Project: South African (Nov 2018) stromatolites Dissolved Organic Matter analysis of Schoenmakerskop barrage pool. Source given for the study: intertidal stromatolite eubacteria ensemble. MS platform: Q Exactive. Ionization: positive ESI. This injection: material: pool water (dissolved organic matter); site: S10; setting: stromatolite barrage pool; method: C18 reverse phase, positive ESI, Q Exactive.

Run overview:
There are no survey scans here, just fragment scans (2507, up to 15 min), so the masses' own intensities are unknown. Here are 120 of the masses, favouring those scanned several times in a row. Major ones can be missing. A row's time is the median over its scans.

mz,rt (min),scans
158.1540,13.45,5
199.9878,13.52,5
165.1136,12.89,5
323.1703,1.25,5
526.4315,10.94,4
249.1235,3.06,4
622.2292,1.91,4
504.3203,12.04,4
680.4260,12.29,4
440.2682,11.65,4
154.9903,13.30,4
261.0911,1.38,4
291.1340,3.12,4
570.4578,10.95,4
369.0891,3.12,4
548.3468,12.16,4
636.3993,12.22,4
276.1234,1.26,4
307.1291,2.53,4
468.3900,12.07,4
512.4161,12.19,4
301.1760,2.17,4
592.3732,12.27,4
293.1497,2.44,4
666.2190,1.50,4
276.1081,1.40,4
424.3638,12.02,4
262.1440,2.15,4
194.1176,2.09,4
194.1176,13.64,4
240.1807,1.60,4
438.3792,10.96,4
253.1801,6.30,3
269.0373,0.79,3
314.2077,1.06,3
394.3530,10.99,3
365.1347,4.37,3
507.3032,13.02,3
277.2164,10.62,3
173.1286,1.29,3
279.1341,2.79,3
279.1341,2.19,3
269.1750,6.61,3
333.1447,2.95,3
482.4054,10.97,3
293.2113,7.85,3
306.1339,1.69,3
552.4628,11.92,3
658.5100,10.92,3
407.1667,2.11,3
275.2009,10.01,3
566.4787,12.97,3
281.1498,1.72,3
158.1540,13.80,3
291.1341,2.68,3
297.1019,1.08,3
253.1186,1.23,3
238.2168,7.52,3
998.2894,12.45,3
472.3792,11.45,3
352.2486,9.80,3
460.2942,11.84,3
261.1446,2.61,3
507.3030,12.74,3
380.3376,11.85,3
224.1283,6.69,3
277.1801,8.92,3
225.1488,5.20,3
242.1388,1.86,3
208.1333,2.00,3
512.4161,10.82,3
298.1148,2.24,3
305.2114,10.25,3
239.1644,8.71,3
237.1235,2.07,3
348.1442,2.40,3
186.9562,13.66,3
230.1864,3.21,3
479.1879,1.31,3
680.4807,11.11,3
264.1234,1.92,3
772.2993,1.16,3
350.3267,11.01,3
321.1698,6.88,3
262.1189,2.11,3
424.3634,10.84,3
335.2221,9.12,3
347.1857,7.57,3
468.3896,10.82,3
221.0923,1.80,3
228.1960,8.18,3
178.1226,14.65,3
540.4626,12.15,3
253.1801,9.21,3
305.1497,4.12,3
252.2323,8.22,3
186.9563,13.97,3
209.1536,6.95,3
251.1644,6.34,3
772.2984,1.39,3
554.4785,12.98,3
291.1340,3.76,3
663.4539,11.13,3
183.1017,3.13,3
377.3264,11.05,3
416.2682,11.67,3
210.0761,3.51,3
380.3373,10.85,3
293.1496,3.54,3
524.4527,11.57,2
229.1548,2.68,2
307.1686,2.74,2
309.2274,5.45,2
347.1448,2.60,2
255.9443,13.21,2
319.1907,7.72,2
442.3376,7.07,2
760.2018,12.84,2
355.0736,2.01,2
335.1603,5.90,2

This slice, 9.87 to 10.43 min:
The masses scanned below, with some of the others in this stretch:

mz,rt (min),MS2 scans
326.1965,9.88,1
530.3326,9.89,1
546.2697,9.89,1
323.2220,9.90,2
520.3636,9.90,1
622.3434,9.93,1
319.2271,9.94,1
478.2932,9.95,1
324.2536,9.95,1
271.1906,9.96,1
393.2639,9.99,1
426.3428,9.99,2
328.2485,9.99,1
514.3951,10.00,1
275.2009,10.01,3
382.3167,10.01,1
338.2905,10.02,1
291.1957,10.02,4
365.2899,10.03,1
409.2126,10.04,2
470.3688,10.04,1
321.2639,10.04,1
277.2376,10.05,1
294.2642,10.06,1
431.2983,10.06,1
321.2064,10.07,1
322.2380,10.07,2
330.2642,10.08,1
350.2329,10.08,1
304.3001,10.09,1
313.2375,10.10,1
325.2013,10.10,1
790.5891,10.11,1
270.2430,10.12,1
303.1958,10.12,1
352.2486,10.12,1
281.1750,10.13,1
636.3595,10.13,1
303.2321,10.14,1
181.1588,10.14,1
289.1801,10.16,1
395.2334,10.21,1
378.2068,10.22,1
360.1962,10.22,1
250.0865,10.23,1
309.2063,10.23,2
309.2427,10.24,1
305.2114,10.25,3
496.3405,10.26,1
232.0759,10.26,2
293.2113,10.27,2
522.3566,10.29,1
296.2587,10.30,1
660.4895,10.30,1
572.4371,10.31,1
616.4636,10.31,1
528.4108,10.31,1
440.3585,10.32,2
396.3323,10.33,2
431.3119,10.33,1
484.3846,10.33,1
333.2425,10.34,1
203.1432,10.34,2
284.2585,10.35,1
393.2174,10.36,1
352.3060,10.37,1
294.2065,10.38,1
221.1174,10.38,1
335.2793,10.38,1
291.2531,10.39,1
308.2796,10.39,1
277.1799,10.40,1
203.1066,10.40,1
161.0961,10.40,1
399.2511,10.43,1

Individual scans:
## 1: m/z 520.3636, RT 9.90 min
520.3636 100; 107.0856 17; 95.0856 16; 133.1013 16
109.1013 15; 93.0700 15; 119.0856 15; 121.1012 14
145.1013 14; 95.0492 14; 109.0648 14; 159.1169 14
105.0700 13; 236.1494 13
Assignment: The ion is C30H50NO6+.
Peaks:
  m/z 520.3636 C30H50NO6+ (precursor)
  m/z 236.1494 C10H22NO5+
  m/z 159.1169 C12H15+
  m/z 145.1013 C11H13+
  m/z 133.1013 C10H13+
  m/z 119.0856 C9H11+
  m/z 109.1013 C8H13+
  m/z 109.0648 C7H9O+
  m/z 107.0856 C8H11+
  m/z 105.0700 C8H9+
  m/z 95.0856 C7H11+
  m/z 95.0492 C6H7O+
  m/z 93.0700 C7H9+

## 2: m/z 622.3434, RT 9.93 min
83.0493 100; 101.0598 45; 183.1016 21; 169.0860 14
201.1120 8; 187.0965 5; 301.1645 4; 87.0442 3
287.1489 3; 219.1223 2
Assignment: C29H52NO13+; most likely C29H48O13 as [M+NH4]+. No structure assigned. Likely class: Carboxylic acids and derivatives.
Peaks:
  m/z 201.1120 C10H17O4+
  m/z 187.0965 C9H15O4+
  m/z 183.1016 C10H15O3+
  m/z 169.0860 C9H13O3+
  m/z 101.0598 C5H9O2+
  m/z 83.0493 C5H7O+

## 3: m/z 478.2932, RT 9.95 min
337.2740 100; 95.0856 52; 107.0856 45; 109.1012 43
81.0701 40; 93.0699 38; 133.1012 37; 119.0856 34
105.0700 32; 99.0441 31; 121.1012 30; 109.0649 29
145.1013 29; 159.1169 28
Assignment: Level 3: LPE 18:2 | C23H44NO7P | [M+H]+.
Peaks:
  m/z 337.2740 C21H37O3+
  m/z 159.1169 C12H15+
  m/z 145.1013 C11H13+
  m/z 133.1012 C10H13+
  m/z 119.0856 C9H11+
  m/z 109.1012 C8H13+
  m/z 109.0649 C7H9O+
  m/z 107.0856 C8H11+
  m/z 105.0700 C8H9+
  m/z 99.0441 C5H7O2+
  m/z 95.0856 C7H11+
  m/z 93.0699 C7H9+
  m/z 81.0701 C6H9+

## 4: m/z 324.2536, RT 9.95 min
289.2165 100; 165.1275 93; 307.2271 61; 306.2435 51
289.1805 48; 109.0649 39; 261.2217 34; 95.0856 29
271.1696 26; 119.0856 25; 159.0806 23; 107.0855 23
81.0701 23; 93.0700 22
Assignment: The ion is C19H34NO3+.
Peaks:
  m/z 307.2271 C19H31O3+
  m/z 306.2435 C19H32NO2+
  m/z 289.2165 C19H29O2+
  m/z 261.2217 C18H29O+
  m/z 165.1275 C11H17O+
  m/z 159.0806 C11H11O+
  m/z 119.0856 C9H11+
  m/z 109.0649 C7H9O+
  m/z 107.0855 C8H11+
  m/z 95.0856 C7H11+
  m/z 93.0700 C7H9+
  m/z 81.0701 C6H9+

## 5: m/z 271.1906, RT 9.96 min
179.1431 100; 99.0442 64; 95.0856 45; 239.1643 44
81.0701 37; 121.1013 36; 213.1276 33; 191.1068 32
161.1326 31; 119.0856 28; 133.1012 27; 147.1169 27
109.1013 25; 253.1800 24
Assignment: C15H27O4+; most likely C15H26O4 as [M+H]+. No structure assigned.
Peaks:
  m/z 253.1800 C15H25O3+
  m/z 239.1643 C14H23O3+
  m/z 191.1068 C12H15O2+
  m/z 179.1431 C12H19O+
  m/z 161.1326 C12H17+
  m/z 147.1169 C11H15+
  m/z 133.1012 C10H13+
  m/z 119.0856 C9H11+
  m/z 109.1013 C8H13+
  m/z 99.0442 C5H7O2+
  m/z 95.0856 C7H11+
  m/z 81.0701 C6H9+

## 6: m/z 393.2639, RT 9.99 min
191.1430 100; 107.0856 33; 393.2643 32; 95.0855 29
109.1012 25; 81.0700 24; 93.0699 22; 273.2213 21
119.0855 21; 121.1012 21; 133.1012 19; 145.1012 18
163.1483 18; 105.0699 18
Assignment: Best ion formula, uncertain: C23H37O5+.
Peaks:
  m/z 393.2643 C23H37O5+ (precursor)
  m/z 273.2213 C19H29O+
  m/z 191.1430 C13H19O+
  m/z 163.1483 C12H19+
  m/z 145.1012 C11H13+
  m/z 133.1012 C10H13+
  m/z 119.0855 C9H11+
  m/z 109.1012 C8H13+
  m/z 107.0856 C8H11+
  m/z 105.0699 C8H9+
  m/z 95.0855 C7H11+
  m/z 93.0699 C7H9+
  m/z 81.0700 C6H9+

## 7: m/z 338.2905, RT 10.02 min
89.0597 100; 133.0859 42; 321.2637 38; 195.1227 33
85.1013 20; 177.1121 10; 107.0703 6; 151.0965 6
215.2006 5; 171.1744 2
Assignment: C17H40NO5+; most likely C17H36O5 as [M+NH4]+. No structure assigned. Likely class: Organooxygen compounds.
Peaks:
  m/z 321.2637 C17H37O5+
  m/z 195.1227 C8H19O5+
  m/z 151.0965 C6H15O4+
  m/z 107.0703 C4H11O3+
  m/z 85.1013 C6H13+
Ranked candidates for C17H36O5 [M+NH4]+:
  0.34 2-[2-[2-(2-nonoxyethoxy)ethoxy]ethoxy]ethanol, CCCCCCCCCOCCOCCOCCOCCO
  0.06 2-[2-[2-[2-(7-methyloctoxy)ethoxy]ethoxy]ethoxy]ethanol, CC(C)CCCCCCOCCOCCOCCOCCO
  0.60 something else

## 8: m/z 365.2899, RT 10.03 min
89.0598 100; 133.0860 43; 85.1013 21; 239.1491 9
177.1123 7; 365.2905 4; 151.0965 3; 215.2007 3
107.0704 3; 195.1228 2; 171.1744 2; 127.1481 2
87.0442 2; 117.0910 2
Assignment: C19H41O6+; most likely C19H40O6 as [M+H]+. No structure assigned. Likely class: Organooxygen compounds.
Peaks:
  m/z 365.2905 C19H41O6+ (precursor)
  m/z 239.1491 C10H23O6+
  m/z 177.1123 C8H17O4+
  m/z 133.0860 C6H13O3+
  m/z 89.0598 C4H9O2+
  m/z 85.1013 C6H13+
Ranked candidates for C19H40O6 [M+H]+:
  0.44 3,6,9,12,15-Pentaoxatetracosan-1-ol, CCCCCCCCCOCCOCCOCCOCCOCCO
  0.06 CCCCCC(C)CCOCCOCCOCCOCCOCCO
  0.04 CCCCCCC(C)COCCOCCOCCOCCOCCO
  0.04 CC(C)CCCCCCOCCOCCOCCOCCOCCO
  0.03 CCC(C)CCCCCOCCOCCOCCOCCOCCO
  0.39 something else

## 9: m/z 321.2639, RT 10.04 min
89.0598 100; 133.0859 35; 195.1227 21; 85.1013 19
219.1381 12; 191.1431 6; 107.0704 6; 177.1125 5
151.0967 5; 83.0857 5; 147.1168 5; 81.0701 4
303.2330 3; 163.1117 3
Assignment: Appears at about the same time as scan 7, and the two masses fit one molecule, C17H36O5, as [M+NH4]+ there and [M+H]+ here. Tentatively 2-[2-[2-(2-nonoxyethoxy)ethoxy]ethoxy]ethanol, CCCCCCCCCOCCOCCOCCOCCO or a related isomer (C17H36O5, [M+H]+). Likely class: Organooxygen compounds.
Peaks:
  m/z 195.1227 C8H19O5+
  m/z 151.0967 C6H15O4+
  m/z 147.1168 C11H15+
  m/z 107.0704 C4H11O3+
  m/z 85.1013 C6H13+
  m/z 83.0857 C6H11+
Ranked candidates for C17H36O5 [M+H]+:
  0.20 2-[2-[2-(2-nonoxyethoxy)ethoxy]ethoxy]ethanol, CCCCCCCCCOCCOCCOCCOCCO
  0.80 something else

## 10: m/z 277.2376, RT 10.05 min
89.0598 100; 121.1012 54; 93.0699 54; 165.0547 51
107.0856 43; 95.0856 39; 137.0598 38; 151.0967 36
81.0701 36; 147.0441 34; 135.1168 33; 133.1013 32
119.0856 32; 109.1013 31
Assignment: Tentatively 2-[2-(2-nonoxyethoxy)ethoxy]ethanol, CCCCCCCCCOCCOCCOCCO or a related isomer (C15H32O4, [M+H]+).
Peaks:
  m/z 151.0967 C6H15O4+
  m/z 135.1168 C10H15+
  m/z 133.1013 C10H13+
  m/z 119.0856 C9H11+
  m/z 109.1013 C8H13+
  m/z 107.0856 C8H11+
  m/z 95.0856 C7H11+
  m/z 93.0699 C7H9+
  m/z 81.0701 C6H9+
Ranked candidates for C15H32O4 [M+H]+:
  0.33 2-[2-(2-nonoxyethoxy)ethoxy]ethanol, CCCCCCCCCOCCOCCOCCO
  0.67 something else

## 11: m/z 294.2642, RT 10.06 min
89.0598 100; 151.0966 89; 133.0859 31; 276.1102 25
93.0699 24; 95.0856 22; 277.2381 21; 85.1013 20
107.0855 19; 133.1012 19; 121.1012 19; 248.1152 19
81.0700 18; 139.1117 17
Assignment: Elutes with scan 10, and the two masses fit one molecule, C15H32O4, as [M+H]+ there and [M+NH4]+ here. So this ion is probably C15H36NO4+.
Peaks:
  m/z 277.2381 C15H33O4+
  m/z 151.0966 C6H15O4+
  m/z 139.1117 C9H15O+
  m/z 133.1012 C10H13+
  m/z 107.0855 C8H11+
  m/z 95.0856 C7H11+
  m/z 93.0699 C7H9+
  m/z 85.1013 C6H13+
  m/z 81.0700 C6H9+

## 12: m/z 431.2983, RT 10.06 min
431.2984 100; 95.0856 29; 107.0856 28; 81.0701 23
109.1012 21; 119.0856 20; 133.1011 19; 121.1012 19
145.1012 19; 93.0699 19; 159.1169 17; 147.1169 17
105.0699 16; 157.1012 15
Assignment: [M+Na]+ of C21H44O7; best candidate, uncertain: CCCCCCCCCOCCOCCOCCOCCOCCOCCO. Likely class: Organooxygen compounds. Another ion of the same compound would help confirm this.
Peaks:
  m/z 431.2984 C21H44NaO7+ (precursor)
  m/z 159.1169 C12H15+
  m/z 157.1012 C12H13+
  m/z 147.1169 C11H15+
  m/z 145.1012 C11H13+
  m/z 133.1011 C10H13+
  m/z 119.0856 C9H11+
  m/z 109.1012 C8H13+
  m/z 107.0856 C8H11+
  m/z 105.0699 C8H9+
  m/z 95.0856 C7H11+
  m/z 93.0699 C7H9+
  m/z 81.0701 C6H9+

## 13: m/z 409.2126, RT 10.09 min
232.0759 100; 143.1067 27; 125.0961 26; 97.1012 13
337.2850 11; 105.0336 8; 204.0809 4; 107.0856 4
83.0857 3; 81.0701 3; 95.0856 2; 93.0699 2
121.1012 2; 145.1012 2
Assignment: C24H29N2O4+; most likely C24H25NO4 as [M+NH4]+. No structure assigned. Likely class: Benzene and substituted derivatives.
Peaks:
  m/z 232.0759 C16H10NO+
  m/z 204.0809 C15H10N+
  m/z 143.1067 C8H15O2+
  m/z 125.0961 C8H13O+
  m/z 107.0856 C8H11+
  m/z 105.0336 C7H5O+
  m/z 97.1012 C7H13+

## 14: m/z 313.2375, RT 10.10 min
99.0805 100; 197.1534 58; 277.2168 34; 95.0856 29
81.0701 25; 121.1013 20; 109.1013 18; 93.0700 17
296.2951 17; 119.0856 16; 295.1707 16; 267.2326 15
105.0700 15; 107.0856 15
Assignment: The ion is C18H33O4+.
Peaks:
  m/z 277.2168 C18H29O2+
  m/z 267.2326 C17H31O2+
  m/z 197.1534 C12H21O2+
  m/z 119.0856 C9H11+
  m/z 109.1013 C8H13+
  m/z 107.0856 C8H11+
  m/z 105.0700 C8H9+
  m/z 99.0805 C6H11O+
  m/z 95.0856 C7H11+
  m/z 93.0700 C7H9+
  m/z 81.0701 C6H9+

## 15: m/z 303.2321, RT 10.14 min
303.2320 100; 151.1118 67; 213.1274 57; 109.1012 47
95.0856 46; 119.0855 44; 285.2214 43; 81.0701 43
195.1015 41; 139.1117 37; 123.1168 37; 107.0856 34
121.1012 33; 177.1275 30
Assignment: The ion is C20H31O2+.
Peaks:
  m/z 303.2320 C20H31O2+ (precursor)
  m/z 285.2214 C20H29O+
  m/z 177.1275 C12H17O+
  m/z 151.1118 C10H15O+
  m/z 139.1117 C9H15O+
  m/z 123.1168 C9H15+
  m/z 119.0855 C9H11+
  m/z 109.1012 C8H13+
  m/z 107.0856 C8H11+
  m/z 95.0856 C7H11+
  m/z 81.0701 C6H9+

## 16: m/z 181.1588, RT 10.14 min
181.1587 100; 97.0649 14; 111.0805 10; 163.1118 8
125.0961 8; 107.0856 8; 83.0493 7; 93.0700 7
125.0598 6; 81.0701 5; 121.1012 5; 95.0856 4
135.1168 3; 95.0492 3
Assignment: C12H21O+; most likely C12H20O as [M+H]+. No structure assigned.
Peaks:
  m/z 181.1587 C12H21O+ (precursor)
  m/z 135.1168 C10H15+
  m/z 125.0961 C8H13O+
  m/z 111.0805 C7H11O+
  m/z 107.0856 C8H11+
  m/z 97.0649 C6H9O+
  m/z 95.0856 C7H11+
  m/z 95.0492 C6H7O+
  m/z 93.0700 C7H9+
  m/z 83.0493 C5H7O+
  m/z 81.0701 C6H9+

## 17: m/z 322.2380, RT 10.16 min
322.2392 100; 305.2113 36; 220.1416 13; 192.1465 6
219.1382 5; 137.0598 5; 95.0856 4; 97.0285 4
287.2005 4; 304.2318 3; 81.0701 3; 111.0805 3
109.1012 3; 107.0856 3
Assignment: C19H32NO3+; most likely C19H28O3 as [M+NH4]+. No structure assigned.
Peaks:
  m/z 322.2392 C19H32NO3+ (precursor)
  m/z 305.2113 C19H29O3+
  m/z 287.2005 C19H27O2+
  m/z 219.1382 C14H19O2+
  m/z 137.0598 C8H9O2+
  m/z 111.0805 C7H11O+
  m/z 109.1012 C8H13+
  m/z 107.0856 C8H11+
  m/z 97.0285 C5H5O2+
  m/z 95.0856 C7H11+
  m/z 81.0701 C6H9+

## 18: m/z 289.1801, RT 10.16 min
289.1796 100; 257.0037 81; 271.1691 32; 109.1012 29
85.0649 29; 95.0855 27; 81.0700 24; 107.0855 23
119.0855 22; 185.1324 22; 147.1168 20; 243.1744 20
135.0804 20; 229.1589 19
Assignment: The ion is C18H25O3+.
Peaks:
  m/z 289.1796 C18H25O3+ (precursor)
  m/z 271.1691 C18H23O2+
  m/z 243.1744 C17H23O+
  m/z 229.1589 C16H21O+
  m/z 185.1324 C14H17+
  m/z 147.1168 C11H15+
  m/z 135.0804 C9H11O+
  m/z 119.0855 C9H11+
  m/z 109.1012 C8H13+
  m/z 107.0855 C8H11+
  m/z 95.0855 C7H11+
  m/z 85.0649 C5H9O+
  m/z 81.0700 C6H9+

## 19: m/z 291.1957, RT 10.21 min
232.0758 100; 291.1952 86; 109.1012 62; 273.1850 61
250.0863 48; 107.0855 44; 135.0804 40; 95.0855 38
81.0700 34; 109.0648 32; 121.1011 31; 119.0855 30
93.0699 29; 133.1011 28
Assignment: The ion is C18H27O3+.
Peaks:
  m/z 291.1952 C18H27O3+ (precursor)
  m/z 273.1850 C18H25O2+
  m/z 135.0804 C9H11O+
  m/z 133.1011 C10H13+
  m/z 119.0855 C9H11+
  m/z 109.1012 C8H13+
  m/z 109.0648 C7H9O+
  m/z 107.0855 C8H11+
  m/z 95.0855 C7H11+
  m/z 93.0699 C7H9+
  m/z 81.0700 C6H9+

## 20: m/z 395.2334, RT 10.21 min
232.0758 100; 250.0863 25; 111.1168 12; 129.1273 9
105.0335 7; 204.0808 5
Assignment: The ion is C24H31N2O3+. Much of the strong signal is not assigned to this ion.

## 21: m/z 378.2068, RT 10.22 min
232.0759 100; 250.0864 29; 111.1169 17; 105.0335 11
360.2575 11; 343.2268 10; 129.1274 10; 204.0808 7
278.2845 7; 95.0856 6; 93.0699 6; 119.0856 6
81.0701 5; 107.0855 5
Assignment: Tentatively 5-Hydroxy-Octocrylen, CCC(CCC(C)O)COC(=O)C(C#N)=C(c1ccccc1)c1ccccc1 or a related isomer (C24H27NO3, [M+H]+). Likely class: Benzene and substituted derivatives.
Peaks:
  m/z 250.0864 C16H12NO2+
  m/z 232.0759 C16H10NO+
  m/z 204.0808 C15H10N+
  m/z 129.1274 C8H17O+
  m/z 119.0856 C9H11+
  m/z 111.1169 C8H15+
  m/z 107.0855 C8H11+
  m/z 105.0335 C7H5O+
  m/z 95.0856 C7H11+
  m/z 93.0699 C7H9+
  m/z 81.0701 C6H9+

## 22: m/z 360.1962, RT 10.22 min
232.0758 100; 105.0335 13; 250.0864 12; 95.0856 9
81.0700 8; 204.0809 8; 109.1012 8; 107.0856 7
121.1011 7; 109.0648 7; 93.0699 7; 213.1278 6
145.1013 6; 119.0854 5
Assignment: The ion is C24H26NO2+. Likely class: Benzene and substituted derivatives.
Peaks:
  m/z 250.0864 C16H12NO2+
  m/z 232.0758 C16H10NO+
  m/z 213.1278 C15H17O+
  m/z 204.0809 C15H10N+
  m/z 145.1013 C11H13+
  m/z 119.0854 C9H11+
  m/z 109.1012 C8H13+
  m/z 109.0648 C7H9O+
  m/z 107.0856 C8H11+
  m/z 105.0335 C7H5O+
  m/z 95.0856 C7H11+
  m/z 93.0699 C7H9+
  m/z 81.0700 C6H9+

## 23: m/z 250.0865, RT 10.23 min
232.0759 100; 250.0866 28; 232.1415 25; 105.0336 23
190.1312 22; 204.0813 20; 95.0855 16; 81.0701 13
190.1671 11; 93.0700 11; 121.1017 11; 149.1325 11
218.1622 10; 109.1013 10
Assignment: The ion is C16H12NO2+.
Peaks:
  m/z 250.0866 C16H12NO2+ (precursor)
  m/z 232.0759 C16H10NO+
  m/z 204.0813 C15H10N+
  m/z 105.0336 C7H5O+

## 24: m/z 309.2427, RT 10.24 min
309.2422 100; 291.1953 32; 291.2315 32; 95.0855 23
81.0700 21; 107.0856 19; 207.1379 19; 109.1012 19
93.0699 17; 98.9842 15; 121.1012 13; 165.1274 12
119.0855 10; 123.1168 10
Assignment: The ion is C19H33O3+.
Peaks:
  m/z 309.2422 C19H33O3+ (precursor)
  m/z 291.2315 C19H31O2+
  m/z 207.1379 C13H19O2+
  m/z 165.1274 C11H17O+
  m/z 123.1168 C9H15+
  m/z 119.0855 C9H11+
  m/z 109.1012 C8H13+
  m/z 107.0856 C8H11+
  m/z 95.0855 C7H11+
  m/z 93.0699 C7H9+
  m/z 81.0700 C6H9+

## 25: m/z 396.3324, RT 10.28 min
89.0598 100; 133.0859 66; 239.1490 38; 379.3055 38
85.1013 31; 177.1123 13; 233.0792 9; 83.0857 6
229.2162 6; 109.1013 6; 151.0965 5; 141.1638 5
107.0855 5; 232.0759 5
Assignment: C20H46NO6+; most likely C20H42O6 as [M+NH4]+. No structure assigned. Likely class: Organooxygen compounds.
Peaks:
  m/z 379.3055 C20H43O6+
  m/z 239.1490 C10H23O6+
  m/z 177.1123 C8H17O4+
  m/z 151.0965 C6H15O4+
  m/z 141.1638 C10H21+
  m/z 133.0859 C6H13O3+
  m/z 109.1013 C8H13+
  m/z 107.0855 C8H11+
  m/z 89.0598 C4H9O2+
  m/z 85.1013 C6H13+
  m/z 83.0857 C6H11+
Ranked candidates for C20H42O6 [M+NH4]+:
  0.52 2-[2-[2-[2-(2-decoxyethoxy)ethoxy]ethoxy]ethoxy]ethanol, CCCCCCCCCCOCCOCCOCCOCCOCCO
  0.06 CCCCC(C)CCCCOCCOCCOCCOCCOCCO
  0.05 CCCCCCC(C)CCOCCOCCOCCOCCOCCO
  0.04 CC(C)CCCCCCCOCCOCCOCCOCCOCCO
  0.04 CCCCCC(C)CCCOCCOCCOCCOCCOCCO
  0.29 something else

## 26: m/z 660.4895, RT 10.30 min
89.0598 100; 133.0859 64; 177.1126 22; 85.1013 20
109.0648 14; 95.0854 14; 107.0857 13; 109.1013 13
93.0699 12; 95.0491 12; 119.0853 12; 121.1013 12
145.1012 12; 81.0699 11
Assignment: Tentatively CCCCCCCCCCOCCOCCOCCOCCOCCOCCOCCOCCOCCOCCOCCO or a related isomer (C32H66O12, [M+NH4]+). Likely class: Organooxygen compounds.
Peaks:
  m/z 177.1126 C8H17O4+
  m/z 145.1012 C11H13+
  m/z 133.0859 C6H13O3+
  m/z 119.0853 C9H11+
  m/z 109.1013 C8H13+
  m/z 109.0648 C7H9O+
  m/z 107.0857 C8H11+
  m/z 95.0854 C7H11+
  m/z 95.0491 C6H7O+
  m/z 93.0699 C7H9+
  m/z 89.0598 C4H9O2+
  m/z 85.1013 C6H13+
  m/z 81.0699 C6H9+
Ranked candidates for C32H66O12 [M+NH4]+:
  0.37 CCCCCCCCCCOCCOCCOCCOCCOCCOCCOCCOCCOCCOCCOCCO
  0.63 something else

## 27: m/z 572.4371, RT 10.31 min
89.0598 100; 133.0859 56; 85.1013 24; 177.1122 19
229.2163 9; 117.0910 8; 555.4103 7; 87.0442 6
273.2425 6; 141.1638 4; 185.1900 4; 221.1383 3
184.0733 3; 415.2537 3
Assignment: Tentatively CCCCCCCCCCOCCOCCOCCOCCOCCOCCOCCOCCOCCO or a related isomer (C28H58O10, [M+NH4]+). Likely class: Organooxygen compounds.
Peaks:
  m/z 555.4103 C28H59O10+
  m/z 273.2425 C16H33O3+
  m/z 229.2163 C14H29O2+
  m/z 177.1122 C8H17O4+
  m/z 133.0859 C6H13O3+
  m/z 117.0910 C6H13O2+
  m/z 89.0598 C4H9O2+
  m/z 87.0442 C4H7O2+
  m/z 85.1013 C6H13+

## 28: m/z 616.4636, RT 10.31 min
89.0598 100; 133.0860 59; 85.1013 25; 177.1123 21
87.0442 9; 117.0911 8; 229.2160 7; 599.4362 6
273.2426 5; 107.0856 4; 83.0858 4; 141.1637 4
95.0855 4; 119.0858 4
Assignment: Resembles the [M+NH4]+ spectrum of Polidocanol (CCCCCCCCCCCCOCCOCCOCCOCCOCCOCCOCCOCCOCCO, m/z 600.4681); the precursor differs by +O. Formula C30H62O11, [M+NH4]+. The formula is firmer than the structure.
Peaks:
  m/z 599.4362 C30H63O11+
  m/z 273.2426 C16H33O3+
  m/z 229.2160 C14H29O2+
  m/z 177.1123 C8H17O4+
  m/z 133.0860 C6H13O3+
  m/z 117.0911 C6H13O2+
  m/z 89.0598 C4H9O2+
  m/z 87.0442 C4H7O2+
  m/z 85.1013 C6H13+
  m/z 83.0858 C6H11+

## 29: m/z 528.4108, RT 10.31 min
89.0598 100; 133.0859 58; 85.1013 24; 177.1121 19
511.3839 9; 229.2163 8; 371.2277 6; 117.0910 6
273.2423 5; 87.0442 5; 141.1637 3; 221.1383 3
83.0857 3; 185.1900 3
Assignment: Tentatively CCCCCCCCCCOCCOCCOCCOCCOCCOCCOCCOCCO or a related isomer (C26H54O9, [M+NH4]+). Likely class: Organooxygen compounds.
Peaks:
  m/z 511.3839 C26H55O9+
  m/z 371.2277 C16H35O9+
  m/z 273.2423 C16H33O3+
  m/z 229.2163 C14H29O2+
  m/z 177.1121 C8H17O4+
  m/z 133.0859 C6H13O3+
  m/z 117.0910 C6H13O2+
  m/z 89.0598 C4H9O2+
  m/z 87.0442 C4H7O2+
  m/z 85.1013 C6H13+

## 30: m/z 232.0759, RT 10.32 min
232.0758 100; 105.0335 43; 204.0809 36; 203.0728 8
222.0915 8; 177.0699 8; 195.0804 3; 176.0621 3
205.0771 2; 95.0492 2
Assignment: [M+H-H2O]+ of C16H11NO2, probably 2-Cyano-3,3-diphenylacrylic acid, N#CC(C(=O)O)=C(c1ccccc1)c1ccccc1. Likely class: Benzene and substituted derivatives.
Peaks:
  m/z 232.0758 C16H10NO+ (precursor)
  m/z 204.0809 C15H10N+
  m/z 203.0728 C15H9N+•
  m/z 177.0699 C14H9+
  m/z 105.0335 C7H5O+
Ranked candidates for C16H11NO2 [M+H-H2O]+:
  0.80 2-Cyano-3,3-diphenylacrylic acid, N#CC(C(=O)O)=C(c1ccccc1)c1ccccc1
  0.20 something else

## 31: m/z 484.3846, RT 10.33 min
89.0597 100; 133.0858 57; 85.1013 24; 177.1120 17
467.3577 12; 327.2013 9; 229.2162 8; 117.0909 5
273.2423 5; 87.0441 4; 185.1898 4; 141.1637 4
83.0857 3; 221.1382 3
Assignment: Tentatively CCCCCCCCCCOCCOCCOCCOCCOCCOCCOCCO or a related isomer (C24H50O8, [M+NH4]+). Likely class: Organooxygen compounds.
Peaks:
  m/z 467.3577 C24H51O8+
  m/z 327.2013 C14H31O8+
  m/z 229.2162 C14H29O2+
  m/z 177.1120 C8H17O4+
  m/z 133.0858 C6H13O3+
  m/z 117.0909 C6H13O2+
  m/z 89.0597 C4H9O2+
  m/z 85.1013 C6H13+

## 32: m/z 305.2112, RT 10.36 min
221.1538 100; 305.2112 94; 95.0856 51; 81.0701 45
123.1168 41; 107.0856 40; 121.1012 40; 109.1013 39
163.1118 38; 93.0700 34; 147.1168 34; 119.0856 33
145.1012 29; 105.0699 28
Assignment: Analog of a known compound (CC1=C(CCC(C)CC(=O)O)C2(C)CCCC(C)(C)C2C(=O)C1); mass difference -16.0313, -CH4. Ion C19H29O3+, neutral C19H28O3. The scaffold is a hypothesis.
Peaks:
  m/z 305.2112 C19H29O3+ (precursor)
  m/z 221.1538 C14H21O2+
  m/z 163.1118 C11H15O+
  m/z 147.1168 C11H15+
  m/z 145.1012 C11H13+
  m/z 123.1168 C9H15+
  m/z 119.0856 C9H11+
  m/z 109.1013 C8H13+
  m/z 107.0856 C8H11+
  m/z 105.0699 C8H9+
  m/z 95.0856 C7H11+
  m/z 93.0700 C7H9+
  m/z 81.0701 C6H9+

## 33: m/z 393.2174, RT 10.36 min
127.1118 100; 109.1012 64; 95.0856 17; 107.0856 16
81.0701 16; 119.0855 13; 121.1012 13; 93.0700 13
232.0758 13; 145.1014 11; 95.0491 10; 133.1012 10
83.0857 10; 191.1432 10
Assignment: Formula candidates: C24H29N2O3+, score 0.81. Top candidate: [M+H]+ of C24H28N2O3. If C24H29N2O3+: peaks explained: 232.0758 C16H10NO+, 191.1432 C13H19O+, 145.1014 C11H13+, 133.1012 C10H13+, 127.1118 C8H15O+, 119.0855 C9H11+, 109.1012 C8H13+, 107.0856 C8H11+, 95.0856 C7H11+, 95.0491 C6H7O+, 93.0700 C7H9+, 83.0857 C6H11+, 81.0701 C6H9+.

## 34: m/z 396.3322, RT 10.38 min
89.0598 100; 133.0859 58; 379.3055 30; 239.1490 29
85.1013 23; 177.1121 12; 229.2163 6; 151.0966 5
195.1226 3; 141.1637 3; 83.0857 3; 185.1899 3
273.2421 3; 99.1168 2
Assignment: Tentatively 2-[2-[2-[2-(2-decoxyethoxy)ethoxy]ethoxy]ethoxy]ethanol, CCCCCCCCCCOCCOCCOCCOCCOCCO or a related isomer (C20H42O6, [M+NH4]+). Likely class: Organooxygen compounds.
Peaks:
  m/z 379.3055 C20H43O6+
  m/z 239.1490 C10H23O6+
  m/z 177.1121 C8H17O4+
  m/z 151.0966 C6H15O4+
  m/z 133.0859 C6H13O3+
  m/z 89.0598 C4H9O2+
  m/z 85.1013 C6H13+

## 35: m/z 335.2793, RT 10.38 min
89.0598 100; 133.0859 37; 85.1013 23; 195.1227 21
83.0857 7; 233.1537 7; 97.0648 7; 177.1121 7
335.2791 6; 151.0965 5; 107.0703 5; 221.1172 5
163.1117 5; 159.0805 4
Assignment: The ion is C18H39O5+. Likely class: Organooxygen compounds.
Peaks:
  m/z 335.2791 C18H39O5+ (precursor)
  m/z 195.1227 C8H19O5+
  m/z 163.1117 C11H15O+
  m/z 151.0965 C6H15O4+
  m/z 107.0703 C4H11O3+
  m/z 97.0648 C6H9O+
  m/z 85.1013 C6H13+
  m/z 83.0857 C6H11+

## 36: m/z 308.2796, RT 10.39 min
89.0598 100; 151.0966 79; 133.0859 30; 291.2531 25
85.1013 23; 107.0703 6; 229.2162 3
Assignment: Tentatively 2-[2-(2-decoxyethoxy)ethoxy]ethanol, CCCCCCCCCCOCCOCCOCCO or a related isomer (C16H34O4, [M+NH4]+). Likely class: Organooxygen compounds.
Peaks:
  m/z 291.2531 C16H35O4+
  m/z 151.0966 C6H15O4+
  m/z 107.0703 C4H11O3+
  m/z 85.1013 C6H13+

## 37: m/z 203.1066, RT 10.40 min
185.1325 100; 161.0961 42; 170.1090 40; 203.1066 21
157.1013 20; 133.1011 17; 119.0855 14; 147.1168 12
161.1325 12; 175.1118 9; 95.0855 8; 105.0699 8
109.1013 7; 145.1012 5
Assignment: The ion is C13H15O2+.

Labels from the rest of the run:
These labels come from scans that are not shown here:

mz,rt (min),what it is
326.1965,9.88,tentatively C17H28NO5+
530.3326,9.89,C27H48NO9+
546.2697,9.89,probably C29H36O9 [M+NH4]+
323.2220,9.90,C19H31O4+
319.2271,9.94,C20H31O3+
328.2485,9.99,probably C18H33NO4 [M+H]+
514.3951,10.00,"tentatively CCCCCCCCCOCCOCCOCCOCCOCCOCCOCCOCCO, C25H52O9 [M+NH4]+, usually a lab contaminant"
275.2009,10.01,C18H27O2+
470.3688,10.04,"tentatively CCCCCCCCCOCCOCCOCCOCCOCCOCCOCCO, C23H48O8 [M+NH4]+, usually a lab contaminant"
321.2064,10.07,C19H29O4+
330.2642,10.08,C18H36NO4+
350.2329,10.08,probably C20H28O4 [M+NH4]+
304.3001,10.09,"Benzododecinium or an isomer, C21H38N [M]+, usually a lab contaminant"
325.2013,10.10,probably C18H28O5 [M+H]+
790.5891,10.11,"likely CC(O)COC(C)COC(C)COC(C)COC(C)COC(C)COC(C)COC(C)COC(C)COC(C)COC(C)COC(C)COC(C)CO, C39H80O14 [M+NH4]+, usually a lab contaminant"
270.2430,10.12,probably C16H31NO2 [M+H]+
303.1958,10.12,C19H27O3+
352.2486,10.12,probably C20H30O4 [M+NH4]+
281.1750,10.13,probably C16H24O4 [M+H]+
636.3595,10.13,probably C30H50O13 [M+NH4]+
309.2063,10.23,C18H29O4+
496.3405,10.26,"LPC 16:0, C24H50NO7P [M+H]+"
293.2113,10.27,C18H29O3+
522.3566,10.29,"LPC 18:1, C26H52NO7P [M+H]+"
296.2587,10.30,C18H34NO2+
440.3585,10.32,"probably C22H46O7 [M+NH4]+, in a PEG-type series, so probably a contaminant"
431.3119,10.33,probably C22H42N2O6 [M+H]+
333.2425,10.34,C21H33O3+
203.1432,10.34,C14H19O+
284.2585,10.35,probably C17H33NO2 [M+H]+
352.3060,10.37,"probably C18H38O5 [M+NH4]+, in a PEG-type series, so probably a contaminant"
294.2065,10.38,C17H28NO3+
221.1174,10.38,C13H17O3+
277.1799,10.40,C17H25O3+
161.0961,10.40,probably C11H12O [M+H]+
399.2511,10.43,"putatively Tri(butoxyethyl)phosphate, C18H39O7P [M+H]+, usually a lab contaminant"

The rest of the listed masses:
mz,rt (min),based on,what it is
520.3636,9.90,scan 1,C30H50NO6+
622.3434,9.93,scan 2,probably C29H48O13 [M+NH4]+
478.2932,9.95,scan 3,"LPE 18:2, C23H44NO7P [M+H]+"
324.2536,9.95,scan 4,C19H34NO3+
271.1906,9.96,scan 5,probably C15H26O4 [M+H]+
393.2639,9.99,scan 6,tentatively C23H37O5+
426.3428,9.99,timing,"probably [M+NH4]+ of the molecule that gives 431.2983 (tentatively CCCCCCCCCOCCOCCOCCOCCOCCOCCO), usually a lab contaminant"
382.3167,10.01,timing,probably [M+NH4]+ of the molecule that gives 365.2899 (C19H40O6)
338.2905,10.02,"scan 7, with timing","probably [M+NH4]+ of the molecule that gives 321.2639 (C17H36O5), usually a lab contaminant"
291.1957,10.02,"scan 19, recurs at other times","C18H27O3+ (perhaps background, or a peak's tail)"
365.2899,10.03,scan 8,probably C19H40O6 [M+H]+
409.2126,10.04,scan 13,probably C24H25NO4 [M+NH4]+
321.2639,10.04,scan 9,"tentatively 2-[2-[2-(2-nonoxyethoxy)ethoxy]ethoxy]ethanol or an isomer, C17H36O5 [M+H]+, usually a lab contaminant"
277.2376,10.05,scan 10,"tentatively 2-[2-(2-nonoxyethoxy)ethoxy]ethanol or an isomer, C15H32O4 [M+H]+, usually a lab contaminant"
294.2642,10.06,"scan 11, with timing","probably [M+NH4]+ of the molecule that gives 277.2376 (tentatively 2-[2-(2-nonoxyethoxy)ethoxy]ethanol or an isomer), usually a lab contaminant"
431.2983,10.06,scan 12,"tentatively CCCCCCCCCOCCOCCOCCOCCOCCOCCO, C21H44O7 [M+Na]+, usually a lab contaminant"
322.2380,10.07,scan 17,probably C19H28O3 [M+NH4]+
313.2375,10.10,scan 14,C18H33O4+
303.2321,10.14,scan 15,C20H31O2+
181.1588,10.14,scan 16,probably C12H20O [M+H]+
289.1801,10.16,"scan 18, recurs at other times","C18H25O3+ (perhaps background, or a peak's tail)"
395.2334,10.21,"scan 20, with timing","probably [M+NH4]+ of the molecule that gives 378.2068 (tentatively 5-Hydroxy-Octocrylen or an isomer), usually a lab contaminant"
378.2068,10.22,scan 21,"tentatively 5-Hydroxy-Octocrylen or an isomer, C24H27NO3 [M+H]+, usually a lab contaminant"
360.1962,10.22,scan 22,C24H26NO2+
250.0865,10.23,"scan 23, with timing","probably [M+H]+ of the molecule that gives 232.0759 (likely 2-Cyano-3,3-diphenylacrylic acid)"
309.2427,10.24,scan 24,C19H33O3+
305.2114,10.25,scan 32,C19H29O3+
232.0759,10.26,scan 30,"likely 2-Cyano-3,3-diphenylacrylic acid, C16H11NO2 [M+H-H2O]+"
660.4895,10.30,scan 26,"tentatively CCCCCCCCCCOCCOCCOCCOCCOCCOCCOCCOCCOCCOCCOCCO or an isomer, C32H66O12 [M+NH4]+, usually a lab contaminant"
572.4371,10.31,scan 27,"tentatively CCCCCCCCCCOCCOCCOCCOCCOCCOCCOCCOCCOCCO or an isomer, C28H58O10 [M+NH4]+, usually a lab contaminant"
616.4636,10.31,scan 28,"probably C30H62O11 [M+NH4]+, in a PEG-type series, so probably a contaminant"
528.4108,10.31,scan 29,"tentatively CCCCCCCCCCOCCOCCOCCOCCOCCOCCOCCOCCO or an isomer, C26H54O9 [M+NH4]+, usually a lab contaminant"
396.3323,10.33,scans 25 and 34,"tentatively 2-[2-[2-[2-(2-decoxyethoxy)ethoxy]ethoxy]ethoxy]ethanol or an isomer, C20H42O6 [M+NH4]+, usually a lab contaminant"
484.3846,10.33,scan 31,"tentatively CCCCCCCCCCOCCOCCOCCOCCOCCOCCOCCO or an isomer, C24H50O8 [M+NH4]+, usually a lab contaminant"
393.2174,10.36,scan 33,unassigned
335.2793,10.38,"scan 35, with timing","probably [M+H]+ of the molecule that gives 352.3060 (C18H38O5), in a PEG-type series, so probably a contaminant"
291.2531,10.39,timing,"probably [M+H]+ of the molecule that gives 308.2796 (tentatively 2-[2-(2-decoxyethoxy)ethoxy]ethanol or an isomer), usually a lab contaminant"
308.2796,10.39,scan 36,"tentatively 2-[2-(2-decoxyethoxy)ethoxy]ethanol or an isomer, C16H34O4 [M+NH4]+, usually a lab contaminant"
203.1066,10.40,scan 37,probably C13H15O2+

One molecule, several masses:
- At 10.03 min, 2 masses probably come from one molecule, C19H40O6: 365.2899 [M+H]+ and 382.3167 [M+NH4]+.
- At 10.04 min, 2 masses probably come from one molecule, tentatively 2-[2-[2-(2-nonoxyethoxy)ethoxy]ethoxy]ethanol or an isomer (C17H36O5), usually a lab contaminant: 321.2639 [M+H]+ and 338.2905 [M+NH4]+.
- At 10.05 min, 2 masses probably come from one molecule, tentatively 2-[2-(2-nonoxyethoxy)ethoxy]ethanol or an isomer (C15H32O4), usually a lab contaminant: 277.2376 [M+H]+ and 294.2642 [M+NH4]+.
- At 10.06 min, 2 masses probably come from one molecule, tentatively CCCCCCCCCOCCOCCOCCOCCOCCOCCO (C21H44O7), usually a lab contaminant: 431.2983 [M+Na]+ and 426.3428 [M+NH4]+.
- At 10.22 min, 2 masses probably come from one molecule, tentatively 5-Hydroxy-Octocrylen or an isomer (C24H27NO3), usually a lab contaminant: 378.2068 [M+H]+ and 395.2334 [M+NH4]+.
- At 10.26 min, 2 masses probably come from one molecule, likely 2-Cyano-3,3-diphenylacrylic acid (C16H11NO2): 232.0759 [M+H-H2O]+ and 250.0865 [M+H]+.
- At 10.37 min, 2 masses probably come from one molecule, C18H38O5, in a PEG-type series, so probably a contaminant: 352.3060 [M+NH4]+ and 335.2793 [M+H]+.
- At 10.39 min, 2 masses probably come from one molecule, tentatively 2-[2-(2-decoxyethoxy)ethoxy]ethanol or an isomer (C16H34O4), usually a lab contaminant: 308.2796 [M+NH4]+ and 291.2531 [M+H]+.